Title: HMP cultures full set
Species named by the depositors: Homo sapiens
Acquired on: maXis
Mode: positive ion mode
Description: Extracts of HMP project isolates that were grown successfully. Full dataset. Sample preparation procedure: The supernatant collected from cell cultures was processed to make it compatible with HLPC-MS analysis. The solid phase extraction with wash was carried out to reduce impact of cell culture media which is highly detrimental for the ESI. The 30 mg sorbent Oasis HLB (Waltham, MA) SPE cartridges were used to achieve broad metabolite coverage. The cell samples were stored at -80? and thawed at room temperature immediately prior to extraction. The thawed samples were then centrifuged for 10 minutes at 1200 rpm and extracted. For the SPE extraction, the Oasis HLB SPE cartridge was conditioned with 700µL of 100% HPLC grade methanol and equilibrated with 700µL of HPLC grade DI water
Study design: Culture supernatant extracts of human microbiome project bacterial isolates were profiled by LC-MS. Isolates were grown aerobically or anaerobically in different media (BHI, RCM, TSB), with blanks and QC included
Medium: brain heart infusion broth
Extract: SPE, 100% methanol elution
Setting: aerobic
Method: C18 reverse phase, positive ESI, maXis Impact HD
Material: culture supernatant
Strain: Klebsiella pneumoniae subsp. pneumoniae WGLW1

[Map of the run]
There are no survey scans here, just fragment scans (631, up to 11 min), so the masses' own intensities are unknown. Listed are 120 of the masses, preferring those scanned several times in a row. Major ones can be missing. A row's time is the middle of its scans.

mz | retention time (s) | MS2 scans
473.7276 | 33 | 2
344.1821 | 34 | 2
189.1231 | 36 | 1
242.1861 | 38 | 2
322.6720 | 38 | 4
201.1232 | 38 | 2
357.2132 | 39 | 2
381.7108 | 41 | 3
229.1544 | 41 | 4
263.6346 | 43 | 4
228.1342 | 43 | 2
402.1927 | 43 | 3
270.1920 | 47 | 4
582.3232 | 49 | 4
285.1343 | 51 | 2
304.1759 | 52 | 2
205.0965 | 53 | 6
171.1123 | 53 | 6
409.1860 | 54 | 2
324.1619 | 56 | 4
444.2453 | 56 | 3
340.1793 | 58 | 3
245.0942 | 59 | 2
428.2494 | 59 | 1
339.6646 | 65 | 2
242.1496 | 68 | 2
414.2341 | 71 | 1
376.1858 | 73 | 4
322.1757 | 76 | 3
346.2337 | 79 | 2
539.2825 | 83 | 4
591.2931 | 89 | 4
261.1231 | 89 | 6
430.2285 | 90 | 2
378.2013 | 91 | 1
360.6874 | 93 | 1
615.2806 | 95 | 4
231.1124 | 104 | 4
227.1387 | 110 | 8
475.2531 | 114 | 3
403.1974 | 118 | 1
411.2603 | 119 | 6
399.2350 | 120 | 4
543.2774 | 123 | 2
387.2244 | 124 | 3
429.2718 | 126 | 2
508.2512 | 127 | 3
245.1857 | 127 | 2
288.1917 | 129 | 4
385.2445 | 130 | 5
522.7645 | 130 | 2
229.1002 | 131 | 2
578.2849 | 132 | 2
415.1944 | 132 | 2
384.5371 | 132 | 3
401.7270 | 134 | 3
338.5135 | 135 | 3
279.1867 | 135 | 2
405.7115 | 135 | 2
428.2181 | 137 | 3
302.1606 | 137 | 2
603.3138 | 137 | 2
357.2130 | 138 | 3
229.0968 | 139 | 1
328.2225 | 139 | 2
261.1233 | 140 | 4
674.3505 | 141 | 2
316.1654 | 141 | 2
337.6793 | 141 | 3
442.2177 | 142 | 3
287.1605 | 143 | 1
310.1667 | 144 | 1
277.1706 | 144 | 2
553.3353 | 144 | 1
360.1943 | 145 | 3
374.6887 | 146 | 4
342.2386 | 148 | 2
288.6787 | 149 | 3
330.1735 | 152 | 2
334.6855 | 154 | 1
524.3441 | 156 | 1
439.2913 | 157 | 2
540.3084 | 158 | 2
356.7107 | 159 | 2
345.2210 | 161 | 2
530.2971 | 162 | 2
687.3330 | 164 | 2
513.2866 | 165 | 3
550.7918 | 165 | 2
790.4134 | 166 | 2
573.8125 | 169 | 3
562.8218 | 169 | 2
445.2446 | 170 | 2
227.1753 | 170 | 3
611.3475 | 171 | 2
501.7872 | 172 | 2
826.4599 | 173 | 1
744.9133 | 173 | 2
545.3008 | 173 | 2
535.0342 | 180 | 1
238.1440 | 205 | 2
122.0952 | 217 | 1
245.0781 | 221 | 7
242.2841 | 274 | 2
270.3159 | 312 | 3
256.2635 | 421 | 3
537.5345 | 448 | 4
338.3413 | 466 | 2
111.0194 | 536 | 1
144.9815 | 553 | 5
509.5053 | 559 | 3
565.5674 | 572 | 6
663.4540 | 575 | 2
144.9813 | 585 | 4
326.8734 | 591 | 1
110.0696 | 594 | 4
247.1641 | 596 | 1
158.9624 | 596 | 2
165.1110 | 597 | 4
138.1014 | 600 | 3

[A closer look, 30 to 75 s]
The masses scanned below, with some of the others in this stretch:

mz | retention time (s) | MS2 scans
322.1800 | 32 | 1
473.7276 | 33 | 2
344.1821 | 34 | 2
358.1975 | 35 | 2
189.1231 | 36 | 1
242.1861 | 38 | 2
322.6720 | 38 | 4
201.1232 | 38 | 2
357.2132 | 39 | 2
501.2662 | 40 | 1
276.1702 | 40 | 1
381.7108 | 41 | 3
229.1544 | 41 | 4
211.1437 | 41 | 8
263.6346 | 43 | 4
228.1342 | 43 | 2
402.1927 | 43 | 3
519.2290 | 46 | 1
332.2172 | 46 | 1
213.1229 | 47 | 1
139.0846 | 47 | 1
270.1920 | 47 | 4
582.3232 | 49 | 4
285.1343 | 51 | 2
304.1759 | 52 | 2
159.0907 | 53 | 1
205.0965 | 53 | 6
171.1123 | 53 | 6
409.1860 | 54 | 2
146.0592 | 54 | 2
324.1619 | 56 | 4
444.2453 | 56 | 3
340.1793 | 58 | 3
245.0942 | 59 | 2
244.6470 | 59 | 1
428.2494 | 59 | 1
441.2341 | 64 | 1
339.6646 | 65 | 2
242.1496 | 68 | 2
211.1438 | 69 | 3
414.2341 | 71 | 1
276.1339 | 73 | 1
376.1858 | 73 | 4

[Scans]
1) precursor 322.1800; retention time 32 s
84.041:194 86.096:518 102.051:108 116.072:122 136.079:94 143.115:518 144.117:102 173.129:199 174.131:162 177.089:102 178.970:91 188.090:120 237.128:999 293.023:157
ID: Best ion formula, uncertain: C21H24NO2+.

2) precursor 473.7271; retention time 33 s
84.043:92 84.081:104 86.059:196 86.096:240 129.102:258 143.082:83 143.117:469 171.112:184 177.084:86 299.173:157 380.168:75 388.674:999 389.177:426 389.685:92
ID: Small ions: 86.096 C5H12N+, 86.059 C4H8NO+, 84.081 C5H10N+. Possible markers: 86.096 (leucine or isoleucine immonium).

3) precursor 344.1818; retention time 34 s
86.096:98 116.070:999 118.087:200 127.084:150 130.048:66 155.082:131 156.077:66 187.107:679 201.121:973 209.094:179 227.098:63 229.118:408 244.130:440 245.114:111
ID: Tentatively Glu-Val-Pro, CC(C)C(NC(=O)C(N)CCC(=O)O)C(=O)N1CCCC1C(=O)O or a related isomer (C15H25N3O6, [M+H]+).
Peak assignments: 86.096 C5H12N+; 116.070 C5H10NO2+; 118.087 C5H12NO2+; 187.107 C8H15N2O3+; 201.121 C9H17N2O3+; 209.094 C13H11N3+•; 229.118 C10H17N2O4+
Possible structures for C15H25N3O6 [M+H]+ (probability): Glu-Val-Pro, CC(C)C(NC(=O)C(N)CCC(=O)O)C(=O)N1CCCC1C(=O)O (36%); Val-Glu-Pro, CC(C)C(N)C(=O)NC(CCC(=O)O)C(=O)N1CCCC1C(=O)O (3%); not listed (61%)

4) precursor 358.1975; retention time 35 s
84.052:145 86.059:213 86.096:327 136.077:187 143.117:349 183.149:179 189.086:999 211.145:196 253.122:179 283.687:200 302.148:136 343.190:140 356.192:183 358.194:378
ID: Best ion formula, uncertain: C16H28N3O6+. A better scan would help confirm this.
Peak assignments: 86.059 C4H8NO+; 86.096 C5H12N+; 143.117 C7H15N2O+; 183.149 C10H19N2O+; 189.086 C7H13N2O4+; 211.145 C11H19N2O2+; 253.122 C15H15N3O+•
Possible structures for C16H27N3O6 [M+H]+ (probability): Pro-Ile-Glu, CCC(C)C(NC(=O)C1CCCN1)C(=O)NC(CCC(=O)O)C(=O)O (14%); Leu-Pro-Glu, CC(C)CC(N)C(=O)N1CCCC1C(=O)NC(CCC(=O)O)C(=O)O (5%); not listed (81%)

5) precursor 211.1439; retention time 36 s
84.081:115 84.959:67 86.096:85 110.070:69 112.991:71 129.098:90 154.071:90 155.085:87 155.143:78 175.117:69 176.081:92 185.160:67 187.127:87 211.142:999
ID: Ion C11H19N2O2+, likely [M+H]+ of C11H18N2O2; structure open.

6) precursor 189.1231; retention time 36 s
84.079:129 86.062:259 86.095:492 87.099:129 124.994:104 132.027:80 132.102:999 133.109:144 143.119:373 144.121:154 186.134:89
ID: Tentatively Gly-Leu, CC(C)CC(NC(=O)CN)C(=O)O or a related isomer (C8H16N2O3, [M+H]+). Class: Carboxylic acids and derivatives. A better scan would help confirm this.
Peak assignments: 86.095 C5H12N+; 132.102 C6H14NO2+ (C2H3NO lost)

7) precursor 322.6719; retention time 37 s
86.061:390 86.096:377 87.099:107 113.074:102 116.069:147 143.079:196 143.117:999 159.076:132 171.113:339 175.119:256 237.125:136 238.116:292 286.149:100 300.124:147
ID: Small ions: 116.069 C5H10NO2+, 86.096 C5H12N+, 86.061 C4H8NO+. Possible markers: 86.096 (leucine or isoleucine immonium).

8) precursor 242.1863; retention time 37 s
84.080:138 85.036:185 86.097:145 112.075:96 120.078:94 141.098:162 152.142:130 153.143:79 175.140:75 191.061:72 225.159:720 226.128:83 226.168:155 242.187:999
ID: Best ion formula, uncertain: C12H24N3O2+.
Peak assignments: 84.080 C5H10N+; 86.097 C5H12N+; 112.075 C6H10NO+; 152.142 C10H18N+ (C2H6N2O2 lost); 225.159 C12H21N2O2+ (NH3 lost); 242.187 C12H24N3O2+ (precursor)

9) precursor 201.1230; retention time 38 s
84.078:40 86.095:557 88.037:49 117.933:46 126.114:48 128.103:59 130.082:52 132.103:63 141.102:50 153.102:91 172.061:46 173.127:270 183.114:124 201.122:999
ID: Ion C9H17N2O3+, likely [M+H]+ of C9H16N2O3; structure open. Class: Carboxylic acids and derivatives. A better scan would help confirm this.
Peak assignments: 86.095 C5H12N+; 141.102 C7H13N2O+ (C2H4O2 lost); 153.102 C8H13N2O+ (CH4O2 lost); 173.127 C8H17N2O2+ (CO lost); 201.122 C9H17N2O3+ (precursor)

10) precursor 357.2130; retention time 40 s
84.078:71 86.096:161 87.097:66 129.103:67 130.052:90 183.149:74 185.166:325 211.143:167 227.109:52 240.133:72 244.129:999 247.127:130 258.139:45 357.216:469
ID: Best ion formula, uncertain: C16H29N4O5+.
Peak assignments: 86.096 C5H12N+; 129.103 C6H13N2O+; 183.149 C10H19N2O+; 185.166 C10H21N2O+; 211.143 C11H19N2O2+; 240.133 C11H18N3O3+; 244.129 C10H18N3O4+; 247.127 C10H19N2O5+; 357.216 C16H29N4O5+ (precursor)
Possible structures for C16H28N4O5 [M+H]+ (probability): Leu-Pro-Gln, CC(C)CC(N)C(=O)N1CCCC1C(=O)NC(CCC(N)=O)C(=O)O (15%); Ile-Pro-Gln, CCC(C)C(N)C(=O)N1CCCC1C(=O)NC(CCC(N)=O)C(=O)O (12%); not listed (73%)

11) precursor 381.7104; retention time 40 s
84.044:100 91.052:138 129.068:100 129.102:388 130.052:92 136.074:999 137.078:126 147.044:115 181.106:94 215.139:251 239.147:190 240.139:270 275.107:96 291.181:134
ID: Small ions: 84.044 C4H6NO+.

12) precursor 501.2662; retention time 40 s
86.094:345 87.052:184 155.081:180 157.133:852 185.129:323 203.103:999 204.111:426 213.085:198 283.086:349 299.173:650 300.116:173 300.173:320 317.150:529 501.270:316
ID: Ion C21H37N6O8+, likely [M+H]+ of C21H36N6O8; structure open. Class: Polypeptides. A better scan would help confirm this.
Peak assignments: 155.081 C7H11N2O2+; 157.133 C8H17N2O+; 283.086 C7H15N4O8+; 299.173 C18H23N2O2+; 300.116 C7H18N5O8+; 501.270 C21H37N6O8+ (precursor)

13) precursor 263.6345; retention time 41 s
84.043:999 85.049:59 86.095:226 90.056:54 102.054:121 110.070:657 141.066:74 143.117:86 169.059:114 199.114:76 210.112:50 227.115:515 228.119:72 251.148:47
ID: Unknown.

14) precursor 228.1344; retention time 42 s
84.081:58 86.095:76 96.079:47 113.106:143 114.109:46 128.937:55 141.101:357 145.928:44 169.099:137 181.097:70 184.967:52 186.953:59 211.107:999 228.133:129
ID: Ion C10H18N3O3+, likely [M+H]+ of C10H17N3O3; structure open. Class: Carboxylic acids and derivatives.
Peak assignments: 84.081 C5H10N+; 86.095 C5H12N+; 113.106 C6H13N2+; 141.101 C7H13N2O+ (C3H5NO2 lost); 181.097 C9H13N2O2+ (CH5NO lost); 211.107 C10H15N2O3+ (NH3 lost); 228.133 C10H18N3O3+ (precursor)
Possible structures for C10H17N3O3 [M+H]+ (probability): Cordycedipeptide A, CCC(C)C1NC(=O)C(CC(N)=O)NC1=O (39%); CC(C)CC1NC(=O)C(CC(N)=O)NC1=O (20%); not listed (41%)

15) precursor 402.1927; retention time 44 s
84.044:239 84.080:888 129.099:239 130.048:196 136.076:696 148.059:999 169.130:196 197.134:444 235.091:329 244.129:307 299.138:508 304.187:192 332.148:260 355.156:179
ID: Small ions: 136.076 C8H10NO+, 84.080 C5H10N+, 84.044 C4H6NO+. Possible markers: 136.076 (tyrosine immonium), 84.080 (lysine or pipecolate immonium), 84.044 (glutamate or glutamine fragment).

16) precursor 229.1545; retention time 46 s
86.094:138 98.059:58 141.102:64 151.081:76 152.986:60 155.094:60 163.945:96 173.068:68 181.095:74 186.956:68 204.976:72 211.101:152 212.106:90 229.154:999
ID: Ion formula C11H21N2O3+; adduct and structure open. A better scan would help confirm this.

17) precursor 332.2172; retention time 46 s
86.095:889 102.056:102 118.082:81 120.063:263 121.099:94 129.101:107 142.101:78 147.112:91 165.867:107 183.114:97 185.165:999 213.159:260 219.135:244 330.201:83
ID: Best ion formula, uncertain: C15H30N3O5+.
Peak assignments: 86.095 C5H12N+; 129.101 C6H13N2O+; 147.112 C6H15N2O2+; 185.165 C10H21N2O+; 213.159 C11H21N2O2+; 219.135 C9H19N2O4+
Possible structures for C15H29N3O5 [M+H]+ (probability): Leu-Val-Thr, CC(C)CC(N)C(=O)NC(C(=O)NC(C(=O)O)C(C)O)C(C)C (9%); Leu-Thr-Val, CC(C)CC(N)C(=O)NC(C(=O)NC(C(=O)O)C(C)C)C(C)O (5%); CCCC(NC(=O)C(N)CC(C)C)C(=O)NC(C(=O)O)C(C)O (in silico) (3%); Ile-Ile-Ser, CCC(C)C(N)C(=O)NC(C(=O)NC(CO)C(=O)O)C(C)CC (3%); not listed (80%)

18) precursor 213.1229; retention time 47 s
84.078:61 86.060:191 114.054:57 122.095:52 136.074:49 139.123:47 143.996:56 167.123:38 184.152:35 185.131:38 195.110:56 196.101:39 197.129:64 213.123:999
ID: Ion C10H17N2O3+, likely [M+H]+ of C10H16N2O3; structure open.

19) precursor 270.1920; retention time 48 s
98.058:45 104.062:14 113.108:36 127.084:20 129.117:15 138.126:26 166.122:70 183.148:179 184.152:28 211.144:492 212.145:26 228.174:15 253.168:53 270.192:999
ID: Tentatively cyclo(L-Leu-Arg), CC(C)CC1NC(=O)C(CCCNC(=N)N)NC1=O or a related isomer (C12H23N5O2, [M+H]+). Class: Carboxylic acids and derivatives.
Peak assignments: 113.108 C6H13N2+; 166.122 C10H16NO+; 183.148 C10H19N2O+ (C2H5N3O lost); 211.144 C11H19N2O2+ (CH5N3 lost); 270.192 C12H24N5O2+ (precursor)
Possible structures for C12H23N5O2 [M+H]+ (probability): cyclo(L-Leu-Arg), CC(C)CC1NC(=O)C(CCCNC(=N)N)NC1=O (44%); CCC(C)C1NC(=O)C(CCCNC(=N)N)NC1=O (in silico) (7%); not listed (49%)

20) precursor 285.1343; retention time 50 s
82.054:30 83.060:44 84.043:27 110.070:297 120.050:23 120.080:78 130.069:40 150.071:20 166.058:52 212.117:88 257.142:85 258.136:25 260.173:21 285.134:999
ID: Ion C15H17N4O2+, likely [M+H]+ of C15H16N4O2; structure open. A better scan would help confirm this.
Peak assignments: 83.060 C4H7N2+; 110.070 C5H8N3+; 120.080 C8H10N+; 212.117 C13H14N3+ (C2H3NO2 lost); 285.134 C15H17N4O2+ (precursor)
Possible structures for C15H16N4O2 [M+H]+ (probability): CYCLO(-HIS-PHE), O=C1NC(Cc2cnc[nH]2)C(=O)NC1Cc1ccccc1 (24%); not listed (76%)

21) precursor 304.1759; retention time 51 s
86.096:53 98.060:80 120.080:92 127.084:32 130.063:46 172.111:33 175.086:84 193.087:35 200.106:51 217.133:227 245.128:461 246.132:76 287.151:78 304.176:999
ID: [M+H]+ of C15H21N5O2; probably N=C(N)NCCCC1NC(=O)C(Cc2ccccc2)NC1=O or a near isomer. Class: Carboxylic acids and derivatives.
Peak assignments: 86.096 C5H12N+; 98.060 C5H8NO+; 120.080 C8H10N+; 172.111 C12H14N+; 175.086 C10H11N2O+; 200.106 C13H14NO+; 217.133 C13H17N2O+ (C2H5N3O lost); 245.128 C14H17N2O2+ (CH5N3 lost); 287.151 C15H19N4O2+ (NH3 lost); 304.176 C15H22N5O2+ (precursor)

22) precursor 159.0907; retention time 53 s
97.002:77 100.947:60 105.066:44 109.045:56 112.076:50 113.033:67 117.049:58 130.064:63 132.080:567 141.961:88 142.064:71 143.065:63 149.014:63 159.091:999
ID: Ion C10H11N2+, likely [M+H]+ of C10H10N2; structure open. A better scan would help confirm this.
Peak assignments: 130.064 C9H8N+ (CH3N lost); 132.080 C9H10N+ (HCN lost); 142.064 C10H8N+ (NH3 lost); 159.091 C10H11N2+ (precursor)
Possible structures for C10H10N2 [M+H]+ (probability): naphthalene-2,7-diamine, Nc1ccc2ccc(N)cc2c1 (14%); 1,5-Naphthalenediamine, Nc1cccc2c(N)cccc12 (14%); not listed (72%)

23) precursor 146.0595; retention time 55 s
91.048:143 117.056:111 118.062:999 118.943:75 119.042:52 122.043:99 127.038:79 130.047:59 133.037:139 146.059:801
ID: Ion formula C9H8NO+; adduct and structure open. A better scan would help confirm this.

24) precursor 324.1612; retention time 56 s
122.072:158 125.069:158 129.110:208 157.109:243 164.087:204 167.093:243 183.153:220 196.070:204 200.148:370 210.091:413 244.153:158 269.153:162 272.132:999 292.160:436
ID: Best ion formula, uncertain: C20H22NO3+. A better scan would help confirm this. Some main peaks are unassigned, so the spectrum may be mixed.

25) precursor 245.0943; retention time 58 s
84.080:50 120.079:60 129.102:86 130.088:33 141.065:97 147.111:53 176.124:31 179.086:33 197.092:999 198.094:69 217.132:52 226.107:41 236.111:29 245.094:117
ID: Tentatively CSCCC1NC(=O)C2CC(O)CN2C1=O or a related isomer (C10H16N2O3S, [M+H]+). Class: Carboxylic acids and derivatives.
Peak assignments: 84.080 C5H10N+; 129.102 C6H13N2O+; 141.065 C6H9N2O2+; 147.111 C6H15N2O2+ (C4H2OS lost); 197.092 C9H13N2O3+ (CH4S lost); 245.094 C10H17N2O3S+ (precursor)

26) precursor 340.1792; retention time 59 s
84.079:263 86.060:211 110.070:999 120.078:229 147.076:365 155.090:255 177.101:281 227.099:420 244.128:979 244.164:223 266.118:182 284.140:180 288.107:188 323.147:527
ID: Best ion formula, uncertain: C18H22N5O2+. A better scan would help confirm this.

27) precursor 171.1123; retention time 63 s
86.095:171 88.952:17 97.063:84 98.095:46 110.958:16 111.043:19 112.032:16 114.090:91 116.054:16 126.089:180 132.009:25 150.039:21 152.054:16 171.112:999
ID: Ion formula C8H15N2O2+; adduct and structure open. A better scan would help confirm this.

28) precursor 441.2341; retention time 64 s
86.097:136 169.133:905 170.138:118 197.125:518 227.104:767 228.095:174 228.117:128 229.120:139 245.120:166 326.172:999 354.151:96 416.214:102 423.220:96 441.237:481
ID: Ion C20H33N4O7+, likely [M+H]+ of C20H32N4O7; structure open. A better scan would help confirm this.
Peak assignments: 86.097 C5H12N+; 169.133 C9H17N2O+; 197.125 C5H17N4O4+; 227.104 C13H13N3O+•; 228.095 C9H14N3O4+; 228.117 C6H18N3O6+; 245.120 C18H15N+•; 354.151 C17H24NO7+ (C3H9N3 lost); 423.220 C20H31N4O6+ (H2O lost); 441.237 C20H33N4O7+ (precursor)

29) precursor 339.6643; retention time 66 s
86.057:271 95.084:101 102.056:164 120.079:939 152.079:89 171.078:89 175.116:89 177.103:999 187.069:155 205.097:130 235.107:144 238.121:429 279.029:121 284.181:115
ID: Unknown.

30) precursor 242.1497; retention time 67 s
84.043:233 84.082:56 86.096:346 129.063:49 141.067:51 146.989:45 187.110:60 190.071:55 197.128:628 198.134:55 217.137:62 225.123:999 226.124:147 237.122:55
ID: Tentatively CC(C)CC1NC(=O)C(CCC(N)=O)NC1=O or a related isomer (C11H19N3O3, [M+H]+). Class: Carboxylic acids and derivatives.
Peak assignments: 84.043 C4H6NO+; 86.096 C5H12N+; 197.128 C10H17N2O2+ (CH3NO lost); 225.123 C11H17N2O3+ (NH3 lost)

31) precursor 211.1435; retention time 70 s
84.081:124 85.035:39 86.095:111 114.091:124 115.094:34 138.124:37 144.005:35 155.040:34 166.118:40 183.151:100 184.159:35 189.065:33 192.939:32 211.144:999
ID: Tentatively Cyclo(proline-leucine), CC(C)CC1NC(=O)C2CCCN2C1=O or a related isomer (C11H18N2O2, [M+H]+).

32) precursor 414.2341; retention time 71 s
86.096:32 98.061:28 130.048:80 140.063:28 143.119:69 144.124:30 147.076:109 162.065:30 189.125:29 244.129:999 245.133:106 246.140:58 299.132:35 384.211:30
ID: Best ion formula, uncertain: C18H32N5O6+.
Peak assignments: 143.119 C7H15N2O+; 147.076 C5H11N2O3+; 244.129 C10H18N3O4+

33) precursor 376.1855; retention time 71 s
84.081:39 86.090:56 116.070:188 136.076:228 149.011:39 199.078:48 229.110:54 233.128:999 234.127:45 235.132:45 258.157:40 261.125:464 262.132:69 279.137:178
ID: [M+H]+ of C19H25N3O5; probably Pro-Tyr-Pro, O=C(NC(Cc1ccc(O)cc1)C(=O)N1CCCC1C(=O)O)C1CCCN1 or a near isomer.
Peak assignments: 116.070 C5H10NO2+; 136.076 C8H10NO+; 233.128 C13H17N2O2+; 234.127 C17H16N+; 261.125 C17H15N3+•; 262.132 C17H16N3+; 279.137 C17H17N3O+•

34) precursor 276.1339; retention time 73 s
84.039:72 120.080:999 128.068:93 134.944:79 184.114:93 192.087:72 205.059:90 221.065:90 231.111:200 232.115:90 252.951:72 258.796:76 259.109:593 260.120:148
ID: Ion C14H18N3O3+, likely [M+H]+ of C14H17N3O3; structure open. A better scan would help confirm this.
Peak assignments: 120.080 C8H10N+; 231.111 C13H15N2O2+ (CH3NO lost)

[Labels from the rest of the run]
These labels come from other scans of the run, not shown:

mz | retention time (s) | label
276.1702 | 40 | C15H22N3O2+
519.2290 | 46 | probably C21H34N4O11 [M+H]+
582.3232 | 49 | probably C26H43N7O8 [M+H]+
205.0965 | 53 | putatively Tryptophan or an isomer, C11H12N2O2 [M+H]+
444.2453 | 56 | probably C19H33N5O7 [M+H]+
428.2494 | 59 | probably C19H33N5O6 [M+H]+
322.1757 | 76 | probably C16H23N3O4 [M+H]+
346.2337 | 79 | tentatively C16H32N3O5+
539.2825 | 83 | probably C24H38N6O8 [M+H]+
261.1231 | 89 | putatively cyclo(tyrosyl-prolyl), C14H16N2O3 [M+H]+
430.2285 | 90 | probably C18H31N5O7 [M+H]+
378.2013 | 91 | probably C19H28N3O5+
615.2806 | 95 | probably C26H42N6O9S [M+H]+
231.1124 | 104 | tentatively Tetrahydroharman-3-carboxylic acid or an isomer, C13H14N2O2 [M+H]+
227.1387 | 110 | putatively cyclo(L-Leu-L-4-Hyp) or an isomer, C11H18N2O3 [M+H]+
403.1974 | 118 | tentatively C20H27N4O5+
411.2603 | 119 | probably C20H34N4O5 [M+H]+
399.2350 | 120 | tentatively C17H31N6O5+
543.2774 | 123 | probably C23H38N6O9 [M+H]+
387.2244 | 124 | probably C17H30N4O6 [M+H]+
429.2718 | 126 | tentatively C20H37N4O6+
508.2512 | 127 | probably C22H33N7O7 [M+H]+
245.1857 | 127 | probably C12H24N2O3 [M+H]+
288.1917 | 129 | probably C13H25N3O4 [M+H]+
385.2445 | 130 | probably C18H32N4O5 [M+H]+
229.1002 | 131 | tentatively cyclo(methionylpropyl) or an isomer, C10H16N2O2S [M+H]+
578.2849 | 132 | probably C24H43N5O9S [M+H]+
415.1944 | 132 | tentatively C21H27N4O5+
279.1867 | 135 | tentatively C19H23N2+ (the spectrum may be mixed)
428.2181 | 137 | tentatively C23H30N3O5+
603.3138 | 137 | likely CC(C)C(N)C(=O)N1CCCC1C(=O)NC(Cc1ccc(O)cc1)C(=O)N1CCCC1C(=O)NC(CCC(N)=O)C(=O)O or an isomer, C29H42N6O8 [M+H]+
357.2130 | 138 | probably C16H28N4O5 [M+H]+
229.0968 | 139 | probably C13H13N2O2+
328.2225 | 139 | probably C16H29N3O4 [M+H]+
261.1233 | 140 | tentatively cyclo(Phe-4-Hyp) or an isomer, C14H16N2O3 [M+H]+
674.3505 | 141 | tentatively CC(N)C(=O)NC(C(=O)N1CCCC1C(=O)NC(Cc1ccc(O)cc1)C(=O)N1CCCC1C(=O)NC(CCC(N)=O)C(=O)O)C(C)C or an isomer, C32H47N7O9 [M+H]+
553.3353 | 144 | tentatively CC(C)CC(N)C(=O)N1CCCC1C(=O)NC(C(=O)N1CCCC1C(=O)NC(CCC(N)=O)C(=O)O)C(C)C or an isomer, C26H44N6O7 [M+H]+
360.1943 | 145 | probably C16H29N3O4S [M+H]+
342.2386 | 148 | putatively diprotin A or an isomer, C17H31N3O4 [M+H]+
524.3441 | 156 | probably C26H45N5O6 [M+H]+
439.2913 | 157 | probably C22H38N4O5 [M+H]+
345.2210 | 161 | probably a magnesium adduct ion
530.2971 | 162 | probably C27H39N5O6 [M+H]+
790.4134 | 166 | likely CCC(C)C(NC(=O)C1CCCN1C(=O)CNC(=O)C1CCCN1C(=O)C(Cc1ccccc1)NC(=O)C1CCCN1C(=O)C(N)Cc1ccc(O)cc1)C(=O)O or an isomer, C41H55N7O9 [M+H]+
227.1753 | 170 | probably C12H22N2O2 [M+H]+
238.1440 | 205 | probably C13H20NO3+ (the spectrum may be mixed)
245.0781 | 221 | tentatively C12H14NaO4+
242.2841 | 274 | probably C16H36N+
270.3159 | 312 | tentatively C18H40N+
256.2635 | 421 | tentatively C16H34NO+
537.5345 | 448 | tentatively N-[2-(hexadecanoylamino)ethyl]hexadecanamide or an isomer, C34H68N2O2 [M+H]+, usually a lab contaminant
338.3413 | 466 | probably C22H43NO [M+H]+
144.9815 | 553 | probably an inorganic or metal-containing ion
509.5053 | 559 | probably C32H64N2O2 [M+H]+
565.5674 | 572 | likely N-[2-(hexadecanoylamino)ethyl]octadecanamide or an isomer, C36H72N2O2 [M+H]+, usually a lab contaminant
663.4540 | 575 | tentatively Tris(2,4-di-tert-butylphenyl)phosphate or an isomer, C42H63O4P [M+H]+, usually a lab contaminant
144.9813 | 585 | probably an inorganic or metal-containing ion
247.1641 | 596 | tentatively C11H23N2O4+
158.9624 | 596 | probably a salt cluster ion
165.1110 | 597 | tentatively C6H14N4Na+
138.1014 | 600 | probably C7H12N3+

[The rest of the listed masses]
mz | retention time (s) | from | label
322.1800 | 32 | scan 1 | tentatively C21H24NO2+
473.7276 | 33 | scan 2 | unassigned
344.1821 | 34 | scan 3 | tentatively Glu-Val-Pro or an isomer, C15H25N3O6 [M+H]+
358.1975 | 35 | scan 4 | tentatively C16H28N3O6+
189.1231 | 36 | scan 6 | tentatively Gly-Leu or an isomer, C8H16N2O3 [M+H]+
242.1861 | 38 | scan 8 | tentatively C12H24N3O2+
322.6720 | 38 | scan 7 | unassigned
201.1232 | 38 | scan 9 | probably C9H16N2O3 [M+H]+
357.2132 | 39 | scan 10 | tentatively C16H29N4O5+
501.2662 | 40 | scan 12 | probably C21H36N6O8 [M+H]+
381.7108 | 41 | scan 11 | unassigned
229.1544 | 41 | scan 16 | probably C11H21N2O3+
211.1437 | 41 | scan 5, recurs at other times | probably C11H18N2O2 [M+H]+ (perhaps background, or a peak's tail)
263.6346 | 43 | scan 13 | unassigned
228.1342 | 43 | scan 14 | probably C10H17N3O3 [M+H]+
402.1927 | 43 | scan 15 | unassigned
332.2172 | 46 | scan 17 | tentatively C15H30N3O5+
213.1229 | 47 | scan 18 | probably C10H16N2O3 [M+H]+
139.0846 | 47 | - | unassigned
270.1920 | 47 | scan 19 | tentatively cyclo(L-Leu-Arg) or an isomer, C12H23N5O2 [M+H]+
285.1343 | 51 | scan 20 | probably C15H16N4O2 [M+H]+
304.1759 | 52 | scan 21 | likely N=C(N)NCCCC1NC(=O)C(Cc2ccccc2)NC1=O or an isomer, C15H21N5O2 [M+H]+
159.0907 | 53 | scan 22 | probably C10H10N2 [M+H]+
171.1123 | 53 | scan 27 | probably C8H15N2O2+
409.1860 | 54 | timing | probably [2M+H]+ of the molecule that gives 205.0965 (putatively Tryptophan or an isomer)
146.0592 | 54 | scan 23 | probably C9H8NO+
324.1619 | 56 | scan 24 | tentatively C20H22NO3+ (the spectrum may be mixed)
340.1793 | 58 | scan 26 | tentatively C18H22N5O2+
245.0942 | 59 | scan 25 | tentatively CSCCC1NC(=O)C2CC(O)CN2C1=O or an isomer, C10H16N2O3S [M+H]+
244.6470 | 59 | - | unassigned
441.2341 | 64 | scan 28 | probably C20H32N4O7 [M+H]+
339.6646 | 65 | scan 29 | unassigned
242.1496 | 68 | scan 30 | tentatively CC(C)CC1NC(=O)C(CCC(N)=O)NC1=O or an isomer, C11H19N3O3 [M+H]+
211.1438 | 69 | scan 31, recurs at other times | tentatively Cyclo(proline-leucine) or an isomer, C11H18N2O2 [M+H]+ (perhaps background, or a peak's tail)
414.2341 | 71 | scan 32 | tentatively C18H32N5O6+
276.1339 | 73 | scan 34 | probably C14H17N3O3 [M+H]+
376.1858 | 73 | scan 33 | likely Pro-Tyr-Pro or an isomer, C19H25N3O5 [M+H]+
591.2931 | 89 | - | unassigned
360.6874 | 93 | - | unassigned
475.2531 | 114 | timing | probably [2M+Na]+ of the molecule that gives 227.1387 (putatively cyclo(L-Leu-L-4-Hyp) or an isomer)
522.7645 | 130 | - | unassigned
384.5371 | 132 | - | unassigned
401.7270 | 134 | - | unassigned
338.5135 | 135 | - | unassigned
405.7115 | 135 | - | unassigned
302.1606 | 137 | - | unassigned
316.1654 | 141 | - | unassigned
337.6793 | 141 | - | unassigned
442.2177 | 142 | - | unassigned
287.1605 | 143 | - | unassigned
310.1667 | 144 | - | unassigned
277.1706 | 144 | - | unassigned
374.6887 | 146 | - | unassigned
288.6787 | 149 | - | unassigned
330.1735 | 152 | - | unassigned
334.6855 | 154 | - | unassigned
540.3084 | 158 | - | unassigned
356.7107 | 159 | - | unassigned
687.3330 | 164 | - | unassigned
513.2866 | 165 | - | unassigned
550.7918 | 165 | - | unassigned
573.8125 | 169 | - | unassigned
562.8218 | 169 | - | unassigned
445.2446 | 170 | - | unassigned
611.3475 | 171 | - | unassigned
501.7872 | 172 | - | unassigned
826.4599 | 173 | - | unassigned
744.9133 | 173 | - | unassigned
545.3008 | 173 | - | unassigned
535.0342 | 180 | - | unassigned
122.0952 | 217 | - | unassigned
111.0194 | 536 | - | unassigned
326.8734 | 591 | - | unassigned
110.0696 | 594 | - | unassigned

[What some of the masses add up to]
- At 53 s, 2 masses probably come from one molecule, putatively Tryptophan or an isomer (C11H12N2O2): 205.0965 [M+H]+ and 409.1860 [2M+H]+.
- At 110 s, 2 masses probably come from one molecule, putatively cyclo(L-Leu-L-4-Hyp) or an isomer (C11H18N2O3): 227.1387 [M+H]+ and 475.2531 [2M+Na]+.